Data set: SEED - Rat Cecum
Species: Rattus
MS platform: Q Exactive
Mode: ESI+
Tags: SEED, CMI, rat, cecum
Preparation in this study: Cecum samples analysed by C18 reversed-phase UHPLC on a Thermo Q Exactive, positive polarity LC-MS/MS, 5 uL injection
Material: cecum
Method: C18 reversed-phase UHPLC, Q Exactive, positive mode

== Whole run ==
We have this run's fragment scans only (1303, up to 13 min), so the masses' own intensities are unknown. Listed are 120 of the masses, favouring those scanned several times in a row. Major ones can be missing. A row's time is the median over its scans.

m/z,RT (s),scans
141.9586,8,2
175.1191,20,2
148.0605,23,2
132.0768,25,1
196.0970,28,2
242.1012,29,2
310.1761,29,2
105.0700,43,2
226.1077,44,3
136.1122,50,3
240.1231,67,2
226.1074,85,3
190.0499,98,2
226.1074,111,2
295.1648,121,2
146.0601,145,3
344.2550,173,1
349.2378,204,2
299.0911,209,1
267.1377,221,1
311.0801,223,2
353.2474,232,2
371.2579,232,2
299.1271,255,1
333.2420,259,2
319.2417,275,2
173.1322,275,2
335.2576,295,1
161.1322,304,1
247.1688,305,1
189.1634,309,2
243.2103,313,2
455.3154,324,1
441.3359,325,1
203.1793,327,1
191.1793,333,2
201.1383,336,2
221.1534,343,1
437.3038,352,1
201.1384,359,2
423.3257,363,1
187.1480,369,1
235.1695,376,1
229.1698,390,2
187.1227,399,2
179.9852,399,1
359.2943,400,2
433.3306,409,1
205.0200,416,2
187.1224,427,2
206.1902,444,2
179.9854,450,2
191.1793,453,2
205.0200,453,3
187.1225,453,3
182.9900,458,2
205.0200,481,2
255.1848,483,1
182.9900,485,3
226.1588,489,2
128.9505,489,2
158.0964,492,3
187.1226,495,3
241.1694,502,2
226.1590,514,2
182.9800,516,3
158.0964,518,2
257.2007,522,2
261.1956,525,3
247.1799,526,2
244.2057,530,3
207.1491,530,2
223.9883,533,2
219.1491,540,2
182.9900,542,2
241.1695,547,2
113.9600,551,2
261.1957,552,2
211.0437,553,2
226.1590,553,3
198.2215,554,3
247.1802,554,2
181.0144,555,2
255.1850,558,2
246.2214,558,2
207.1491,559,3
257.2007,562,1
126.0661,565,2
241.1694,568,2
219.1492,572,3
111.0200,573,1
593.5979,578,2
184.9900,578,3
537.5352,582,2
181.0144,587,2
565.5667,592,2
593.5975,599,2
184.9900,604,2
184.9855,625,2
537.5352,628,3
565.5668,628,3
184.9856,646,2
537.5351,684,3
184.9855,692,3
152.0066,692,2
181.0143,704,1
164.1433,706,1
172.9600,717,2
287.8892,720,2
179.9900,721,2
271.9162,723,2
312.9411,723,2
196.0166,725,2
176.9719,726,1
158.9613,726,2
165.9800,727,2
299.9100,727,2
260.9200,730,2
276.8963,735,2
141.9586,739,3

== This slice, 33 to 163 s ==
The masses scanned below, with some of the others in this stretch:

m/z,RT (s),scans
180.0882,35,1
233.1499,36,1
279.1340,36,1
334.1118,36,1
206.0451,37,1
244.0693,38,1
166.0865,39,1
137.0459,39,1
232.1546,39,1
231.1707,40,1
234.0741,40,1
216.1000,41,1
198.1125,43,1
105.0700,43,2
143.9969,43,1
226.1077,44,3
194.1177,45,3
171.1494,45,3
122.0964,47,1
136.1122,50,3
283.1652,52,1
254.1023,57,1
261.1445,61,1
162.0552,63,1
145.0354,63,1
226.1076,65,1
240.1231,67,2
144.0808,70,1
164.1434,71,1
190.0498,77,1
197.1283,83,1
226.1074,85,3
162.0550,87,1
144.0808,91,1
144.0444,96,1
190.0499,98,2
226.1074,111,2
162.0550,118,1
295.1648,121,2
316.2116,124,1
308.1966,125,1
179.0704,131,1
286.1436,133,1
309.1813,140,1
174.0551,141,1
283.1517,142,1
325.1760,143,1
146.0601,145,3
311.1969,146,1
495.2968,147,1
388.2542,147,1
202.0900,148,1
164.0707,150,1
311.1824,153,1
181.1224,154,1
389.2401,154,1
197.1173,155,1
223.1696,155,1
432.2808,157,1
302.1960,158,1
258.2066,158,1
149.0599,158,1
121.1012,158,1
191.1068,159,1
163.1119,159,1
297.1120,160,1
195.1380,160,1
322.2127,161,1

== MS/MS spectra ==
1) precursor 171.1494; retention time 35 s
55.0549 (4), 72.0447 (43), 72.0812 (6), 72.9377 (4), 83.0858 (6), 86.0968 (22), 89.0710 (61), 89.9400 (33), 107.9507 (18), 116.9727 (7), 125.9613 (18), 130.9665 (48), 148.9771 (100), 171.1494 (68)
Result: Ion formula probably C9H19N2O+. Much of the strong signal is not assigned to this ion.

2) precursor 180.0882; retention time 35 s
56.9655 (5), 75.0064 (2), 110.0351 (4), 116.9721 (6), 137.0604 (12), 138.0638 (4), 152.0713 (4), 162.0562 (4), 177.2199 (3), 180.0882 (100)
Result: Small ions: 137.0604 C8H9O2+, 110.0351 C4H4N3O+.

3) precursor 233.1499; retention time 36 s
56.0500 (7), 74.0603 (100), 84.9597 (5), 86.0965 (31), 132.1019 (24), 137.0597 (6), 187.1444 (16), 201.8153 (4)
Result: Likely formula C10H20N2O4 ([M+H]+, ion C10H21N2O4+). Likely class: Carboxylic acids and derivatives.
Peak formulas, by exact mass: 187.1444 C9H19N2O2+ (loss of CH2O2) | 137.0597 C8H9O2+ | 132.1019 C6H14NO2+ (loss of C4H7NO2) | 86.0965 C5H12N+ (loss of C5H9NO4) | 74.0603 C3H8NO+ (loss of C7H13NO3) | 56.0500 C3H6N+ (loss of C7H15NO4)

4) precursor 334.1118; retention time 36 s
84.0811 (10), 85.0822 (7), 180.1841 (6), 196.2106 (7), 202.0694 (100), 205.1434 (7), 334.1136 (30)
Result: Ion formula probably C12H17N5NaO5+. A better scan would help confirm this.
Peak formulas, by exact mass: 334.1136 C12H17N5NaO5+ (precursor) | 202.0694 C7H9N5NaO+ (loss of C5H8O4) | 84.0811 C5H10N+
Candidates for C12H17N5O5 [M+Na]+, with the chance of each: N2,N2-Dimethylguanosine, CN(C)c1nc2c(ncn2C2OC(CO)C(O)C2O)c(=O)[nH]1: 0.21 | other: 0.79

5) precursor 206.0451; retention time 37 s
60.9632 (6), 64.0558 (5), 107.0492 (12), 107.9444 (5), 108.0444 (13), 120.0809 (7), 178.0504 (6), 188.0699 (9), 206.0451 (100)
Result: Likely formula C10H7NO4 ([M+H]+, ion C10H8NO4+).

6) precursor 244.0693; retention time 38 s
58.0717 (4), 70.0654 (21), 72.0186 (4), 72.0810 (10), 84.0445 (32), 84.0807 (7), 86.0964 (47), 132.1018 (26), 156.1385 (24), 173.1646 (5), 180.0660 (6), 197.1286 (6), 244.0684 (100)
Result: Ion formula probably C10H11N3NaO3+. Another ion of the same compound would help confirm this.

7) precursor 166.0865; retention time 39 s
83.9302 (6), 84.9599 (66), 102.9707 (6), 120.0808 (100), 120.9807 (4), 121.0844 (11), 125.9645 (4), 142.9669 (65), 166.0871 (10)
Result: [M+H]+ of C9H11NO2, probably Phenylalanine, NC(Cc1ccccc1)C(=O)O. Much of the strong signal is not assigned to this ion.

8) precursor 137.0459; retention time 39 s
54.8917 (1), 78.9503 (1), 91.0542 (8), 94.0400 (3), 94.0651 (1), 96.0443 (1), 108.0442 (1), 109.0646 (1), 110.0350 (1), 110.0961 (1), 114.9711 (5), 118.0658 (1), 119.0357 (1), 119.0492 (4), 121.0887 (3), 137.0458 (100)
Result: Ion formula C5H5N4O+; adduct and structure open.

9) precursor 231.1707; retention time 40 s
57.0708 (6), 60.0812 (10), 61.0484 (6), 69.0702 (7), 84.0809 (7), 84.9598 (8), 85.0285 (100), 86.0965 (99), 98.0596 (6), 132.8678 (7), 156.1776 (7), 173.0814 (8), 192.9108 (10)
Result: Likely formula C11H22N2O3 ([M+H]+, ion C11H23N2O3+). Likely class: Carboxylic acids and derivatives.
Peak formulas, by exact mass: 98.0596 C5H8NO+ (loss of C6H15NO2) | 86.0965 C5H12N+ (loss of C6H11NO3) | 85.0285 C4H5O2+ (loss of C7H18N2O) | 84.0809 C5H10N+ (loss of C6H13NO3) | 69.0702 C5H9+ (loss of C6H14N2O3) | 60.0812 C3H10N+ (loss of C8H13NO3) | 57.0708 C4H9+ (loss of C7H14N2O3)
Candidates for C11H22N2O3 [M+H]+, with the chance of each: H-Ile-Val-OH, CCC(C)C(N)C(=O)NC(C(=O)O)C(C)C: 0.11 | Leucylvaline, CC(C)CC(N)C(=O)NC(C(=O)O)C(C)C: 0.05 | other: 0.84

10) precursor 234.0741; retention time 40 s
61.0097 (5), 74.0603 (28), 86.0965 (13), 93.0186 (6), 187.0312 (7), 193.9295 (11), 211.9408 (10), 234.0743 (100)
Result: Ion formula probably C10H13NNaO4+. Another ion of the same compound would help confirm this.

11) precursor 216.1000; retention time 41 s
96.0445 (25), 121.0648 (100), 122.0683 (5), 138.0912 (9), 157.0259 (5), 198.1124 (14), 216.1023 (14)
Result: Likely formula C13H13NO2 ([M+H]+, ion C13H14NO2+).
Peak formulas, by exact mass: 216.1023 C13H14NO2+ (precursor) | 121.0648 C8H9O+ (loss of C5H5NO) | 96.0445 C5H6NO+ (loss of C8H8O)

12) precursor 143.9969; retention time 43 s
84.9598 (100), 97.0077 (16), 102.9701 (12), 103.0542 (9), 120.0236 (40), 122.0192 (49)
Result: Likely inorganic or metal-containing ion. A better scan would help confirm this.

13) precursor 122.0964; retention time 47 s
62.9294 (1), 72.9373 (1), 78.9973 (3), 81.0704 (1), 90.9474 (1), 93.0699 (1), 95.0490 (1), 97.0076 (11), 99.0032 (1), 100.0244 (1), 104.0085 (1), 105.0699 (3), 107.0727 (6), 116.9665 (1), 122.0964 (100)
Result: Likely formula C8H11N ([M+H]+, ion C8H12N+).

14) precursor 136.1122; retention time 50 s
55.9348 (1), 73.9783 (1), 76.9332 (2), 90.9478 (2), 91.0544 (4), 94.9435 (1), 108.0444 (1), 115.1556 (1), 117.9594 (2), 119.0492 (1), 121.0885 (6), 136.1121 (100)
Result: Ion formula C9H14N+; adduct and structure open.

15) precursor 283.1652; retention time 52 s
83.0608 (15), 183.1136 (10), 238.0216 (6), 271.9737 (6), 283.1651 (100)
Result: Ion formula probably C14H23N2O4+. A better scan would help confirm this.
Peak formulas, by exact mass: 283.1651 C14H23N2O4+ (precursor) | 183.1136 C9H15N2O2+ (loss of C5H8O2) | 83.0608 C4H7N2+

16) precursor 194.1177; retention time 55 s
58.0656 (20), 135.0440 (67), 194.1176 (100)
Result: [M]+ of C11H16NO2; a weak lead is (4-carboxyphenyl)methyl-trimethylazanium, C[N+](C)(C)Cc1ccc(C(=O)O)cc1 or something close to it.
Peak formulas, by exact mass: 194.1176 C11H16NO2+ (precursor) | 135.0440 C8H7O2+ (loss of C3H9N) | 58.0656 C3H8N+ (loss of C8H8O2)
Candidates for C11H16NO2 [M]+, with the chance of each: (4-carboxyphenyl)methyl-trimethylazanium, C[N+](C)(C)Cc1ccc(C(=O)O)cc1: 0.42 | (3-carboxyphenyl)methyl-trimethylazanium, C[N+](C)(C)Cc1cccc(C(=O)O)c1: 0.03 | other: 0.55

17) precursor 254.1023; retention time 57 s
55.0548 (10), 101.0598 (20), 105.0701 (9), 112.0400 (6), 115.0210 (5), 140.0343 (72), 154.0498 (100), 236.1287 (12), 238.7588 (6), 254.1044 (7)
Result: Likely formula C12H15NO5 ([M+H]+, ion C12H16NO5+).
Peak formulas, by exact mass: 254.1044 C12H16NO5+ (precursor) | 154.0498 C7H8NO3+ (loss of C5H8O2) | 140.0343 C6H6NO3+ (loss of C6H10O2) | 112.0400 C5H6NO2+ (loss of C7H10O3) | 105.0701 C8H9+ (loss of C4H7NO5) | 101.0598 C5H9O2+ (loss of C7H7NO3) | 55.0548 C4H7+ (loss of C8H9NO5)

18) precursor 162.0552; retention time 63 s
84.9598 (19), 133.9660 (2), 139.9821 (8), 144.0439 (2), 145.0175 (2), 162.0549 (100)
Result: Ion formula probably C9H8NO2+. A better scan would help confirm this.

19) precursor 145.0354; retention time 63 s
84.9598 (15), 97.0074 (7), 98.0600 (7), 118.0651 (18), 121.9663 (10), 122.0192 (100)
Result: No confident match or formula.

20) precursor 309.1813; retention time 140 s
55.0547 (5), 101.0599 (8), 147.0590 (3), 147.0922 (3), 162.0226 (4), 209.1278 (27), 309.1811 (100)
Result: Ion formula probably C16H25N2O4+.
Peak formulas, by exact mass: 309.1811 C16H25N2O4+ (precursor) | 209.1278 C11H17N2O2+ (loss of C5H8O2) | 147.0922 C9H11N2+ (loss of C7H14O4) | 101.0599 C5H9O2+ | 55.0547 C4H7+

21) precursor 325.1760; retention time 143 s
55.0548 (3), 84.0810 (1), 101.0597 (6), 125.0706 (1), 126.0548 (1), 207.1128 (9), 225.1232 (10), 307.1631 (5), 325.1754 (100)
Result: Ion formula probably C16H25N2O5+. A better scan would help confirm this.
Peak formulas, by exact mass: 325.1754 C16H25N2O5+ (precursor) | 225.1232 C11H17N2O3+ (loss of C5H8O2) | 207.1128 C11H15N2O2+ (loss of C5H10O3) | 126.0548 C6H8NO2+ (loss of C10H17NO3) | 125.0706 C6H9N2O+ | 101.0597 C5H9O2+ | 84.0810 C5H10N+ | 55.0548 C4H7+

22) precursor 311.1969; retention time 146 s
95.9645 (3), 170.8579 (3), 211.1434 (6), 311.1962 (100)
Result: Ion formula probably C16H27N2O4+. A better scan would help confirm this.
Peak formulas, by exact mass: 311.1962 C16H27N2O4+ (precursor) | 211.1434 C11H19N2O2+ (loss of C5H8O2)

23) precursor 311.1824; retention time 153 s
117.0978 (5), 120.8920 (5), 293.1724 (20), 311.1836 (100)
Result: Ion formula probably C15H28NaO5+.
Peak formulas, by exact mass: 311.1836 C15H28NaO5+ (precursor) | 293.1724 C15H26NaO4+ (loss of H2O)

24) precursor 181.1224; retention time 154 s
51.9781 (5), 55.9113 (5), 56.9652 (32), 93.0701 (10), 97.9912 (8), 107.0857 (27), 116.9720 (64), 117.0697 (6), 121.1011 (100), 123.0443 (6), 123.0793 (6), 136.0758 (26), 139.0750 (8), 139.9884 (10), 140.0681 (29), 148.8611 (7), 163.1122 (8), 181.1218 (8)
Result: Likely formula C11H16O2 ([M+H]+, ion C11H17O2+). Much of the strong signal is not assigned to this ion.

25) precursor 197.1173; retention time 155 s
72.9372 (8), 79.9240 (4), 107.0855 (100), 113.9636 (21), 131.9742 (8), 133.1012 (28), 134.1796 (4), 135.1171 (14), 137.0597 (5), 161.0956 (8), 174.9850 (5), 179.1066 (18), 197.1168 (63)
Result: [M+H]+ of C11H16O3, probably Loliolide, CC1(C)CC(O)CC2(C)OC(=O)C=C12. Likely class: Benzofurans.
Peak formulas, by exact mass: 197.1168 C11H17O3+ (precursor) | 179.1066 C11H15O2+ (loss of H2O) | 161.0956 C11H13O+ (loss of 2 H2O) | 137.0597 C8H9O2+ (loss of C3H8O) | 135.1171 C10H15+ (loss of CH2O3) | 133.1012 C10H13+ (loss of CH2O2 + H2O) | 107.0855 C8H11+ (loss of C3H6O3)
Candidates for C11H16O3 [M+H]+, with the chance of each: Loliolide, CC1(C)CC(O)CC2(C)OC(=O)C=C12: 0.89 | other: 0.11

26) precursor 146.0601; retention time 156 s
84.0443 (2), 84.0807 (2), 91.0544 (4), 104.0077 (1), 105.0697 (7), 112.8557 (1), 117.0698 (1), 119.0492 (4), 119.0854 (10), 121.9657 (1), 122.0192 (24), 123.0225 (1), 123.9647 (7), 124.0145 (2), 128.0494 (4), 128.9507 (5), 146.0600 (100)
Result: Ion formula C9H8NO+; adduct and structure open.

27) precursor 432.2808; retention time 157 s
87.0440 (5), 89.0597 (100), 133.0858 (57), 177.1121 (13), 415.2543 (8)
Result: [M+NH4]+ of C18H38O10, probably Nonaethylene glycol, OCCOCCOCCOCCOCCOCCOCCOCCOCCO. Likely class: Organooxygen compounds.
Peak formulas, by exact mass: 415.2543 C18H39O10+ (loss of NH3) | 177.1121 C8H17O4+ | 133.0858 C6H13O3+ | 89.0597 C4H9O2+ | 87.0440 C4H7O2+
Candidates for C18H38O10 [M+NH4]+, with the chance of each: Nonaethylene glycol, OCCOCCOCCOCCOCCOCCOCCOCCOCCO: 0.88 | other: 0.12

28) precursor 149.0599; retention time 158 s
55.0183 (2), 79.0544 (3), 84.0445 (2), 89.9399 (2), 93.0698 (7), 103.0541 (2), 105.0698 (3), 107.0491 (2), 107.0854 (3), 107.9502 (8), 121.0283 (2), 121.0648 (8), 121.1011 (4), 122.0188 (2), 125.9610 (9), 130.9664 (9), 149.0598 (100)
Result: Ion formula probably C9H9O2+. Possibly formed in the source.

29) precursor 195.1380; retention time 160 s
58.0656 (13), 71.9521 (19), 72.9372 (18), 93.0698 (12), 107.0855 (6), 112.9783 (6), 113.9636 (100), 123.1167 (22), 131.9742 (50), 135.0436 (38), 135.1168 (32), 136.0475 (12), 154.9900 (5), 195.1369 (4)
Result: Likely formula C12H18O2 ([M+H]+, ion C12H19O2+). Much of the strong signal is not assigned to this ion.

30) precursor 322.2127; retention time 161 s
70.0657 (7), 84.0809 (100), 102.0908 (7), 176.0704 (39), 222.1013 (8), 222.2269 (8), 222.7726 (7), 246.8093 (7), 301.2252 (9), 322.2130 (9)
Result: Tentative formulas, best first: C17H28N3O3+, score 0.70. The first would be C17H27N3O3 as [M+H]+. Under C17H28N3O3+: fragments: 176.0704 C10H10NO2+, 102.0908 C5H12NO+, 84.0809 C5H10N+, 70.0657 C4H8N+.

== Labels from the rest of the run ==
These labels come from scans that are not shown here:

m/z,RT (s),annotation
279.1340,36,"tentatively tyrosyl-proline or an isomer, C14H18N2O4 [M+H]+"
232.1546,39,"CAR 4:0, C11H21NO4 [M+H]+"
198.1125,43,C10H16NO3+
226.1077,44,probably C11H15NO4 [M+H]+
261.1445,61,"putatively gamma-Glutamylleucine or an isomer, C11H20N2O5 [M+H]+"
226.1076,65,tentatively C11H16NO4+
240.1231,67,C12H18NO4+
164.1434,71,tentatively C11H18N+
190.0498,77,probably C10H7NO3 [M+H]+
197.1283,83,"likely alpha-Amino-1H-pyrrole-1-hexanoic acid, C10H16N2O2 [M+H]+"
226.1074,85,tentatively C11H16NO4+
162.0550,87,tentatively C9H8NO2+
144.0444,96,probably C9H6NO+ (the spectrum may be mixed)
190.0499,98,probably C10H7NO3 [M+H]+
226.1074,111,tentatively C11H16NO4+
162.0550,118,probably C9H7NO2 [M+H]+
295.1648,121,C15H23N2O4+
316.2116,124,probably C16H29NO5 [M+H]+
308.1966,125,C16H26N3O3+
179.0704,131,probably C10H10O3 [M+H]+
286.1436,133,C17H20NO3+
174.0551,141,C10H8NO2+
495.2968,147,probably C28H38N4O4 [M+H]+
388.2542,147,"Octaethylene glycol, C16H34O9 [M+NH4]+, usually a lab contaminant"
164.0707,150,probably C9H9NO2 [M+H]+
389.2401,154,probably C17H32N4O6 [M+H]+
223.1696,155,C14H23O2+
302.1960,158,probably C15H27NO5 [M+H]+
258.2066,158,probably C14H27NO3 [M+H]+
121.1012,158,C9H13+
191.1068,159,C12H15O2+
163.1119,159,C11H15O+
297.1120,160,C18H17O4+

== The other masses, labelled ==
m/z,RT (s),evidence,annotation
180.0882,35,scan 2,unassigned
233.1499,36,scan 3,probably C10H20N2O4 [M+H]+
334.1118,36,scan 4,tentatively C12H17N5NaO5+
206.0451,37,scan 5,probably C10H7NO4 [M+H]+
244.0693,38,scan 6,tentatively C10H11N3NaO3+
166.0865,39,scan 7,"likely Phenylalanine, C9H11NO2 [M+H]+ (the spectrum may be mixed)"
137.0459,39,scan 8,probably C5H5N4O+
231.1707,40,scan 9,probably C11H22N2O3 [M+H]+
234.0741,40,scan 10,tentatively C10H13NNaO4+
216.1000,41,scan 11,probably C13H13NO2 [M+H]+
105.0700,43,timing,probably [M+H-NH3]+ of the molecule that gives 122.0964 (C8H11N)
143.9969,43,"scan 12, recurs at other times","probably an inorganic or metal-containing ion (perhaps background, or a peak's tail)"
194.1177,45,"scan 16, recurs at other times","tentatively (4-carboxyphenyl)methyl-trimethylazanium or an isomer, C11H16NO2 [M]+, usually a lab contaminant (perhaps background, or a peak's tail)"
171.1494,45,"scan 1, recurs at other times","tentatively C9H19N2O+ (the spectrum may be mixed) (perhaps background, or a peak's tail)"
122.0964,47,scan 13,probably C8H11N [M+H]+
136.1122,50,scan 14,probably C9H14N+
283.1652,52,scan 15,tentatively C14H23N2O4+
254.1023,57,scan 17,probably C12H15NO5 [M+H]+
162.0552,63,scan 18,tentatively C9H8NO2+
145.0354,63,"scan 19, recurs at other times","unassigned (perhaps background, or a peak's tail)"
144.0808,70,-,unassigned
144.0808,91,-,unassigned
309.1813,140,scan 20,tentatively C16H25N2O4+
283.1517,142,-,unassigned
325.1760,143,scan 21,tentatively C16H25N2O5+
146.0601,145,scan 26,probably C9H8NO+
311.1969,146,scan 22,tentatively C16H27N2O4+
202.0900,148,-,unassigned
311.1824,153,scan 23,tentatively C15H28NaO5+
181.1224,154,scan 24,probably C11H16O2 [M+H]+ (the spectrum may be mixed)
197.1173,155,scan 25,"likely Loliolide, C11H16O3 [M+H]+"
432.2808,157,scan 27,"likely Nonaethylene glycol, C18H38O10 [M+NH4]+, usually a lab contaminant"
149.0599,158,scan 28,tentatively C9H9O2+
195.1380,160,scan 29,probably C12H18O2 [M+H]+ (the spectrum may be mixed)
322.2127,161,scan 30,unassigned

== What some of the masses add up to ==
- At 47 s, 2 masses probably come from one molecule, C8H11N: 122.0964 [M+H]+ and 105.0700 [M+H-NH3]+.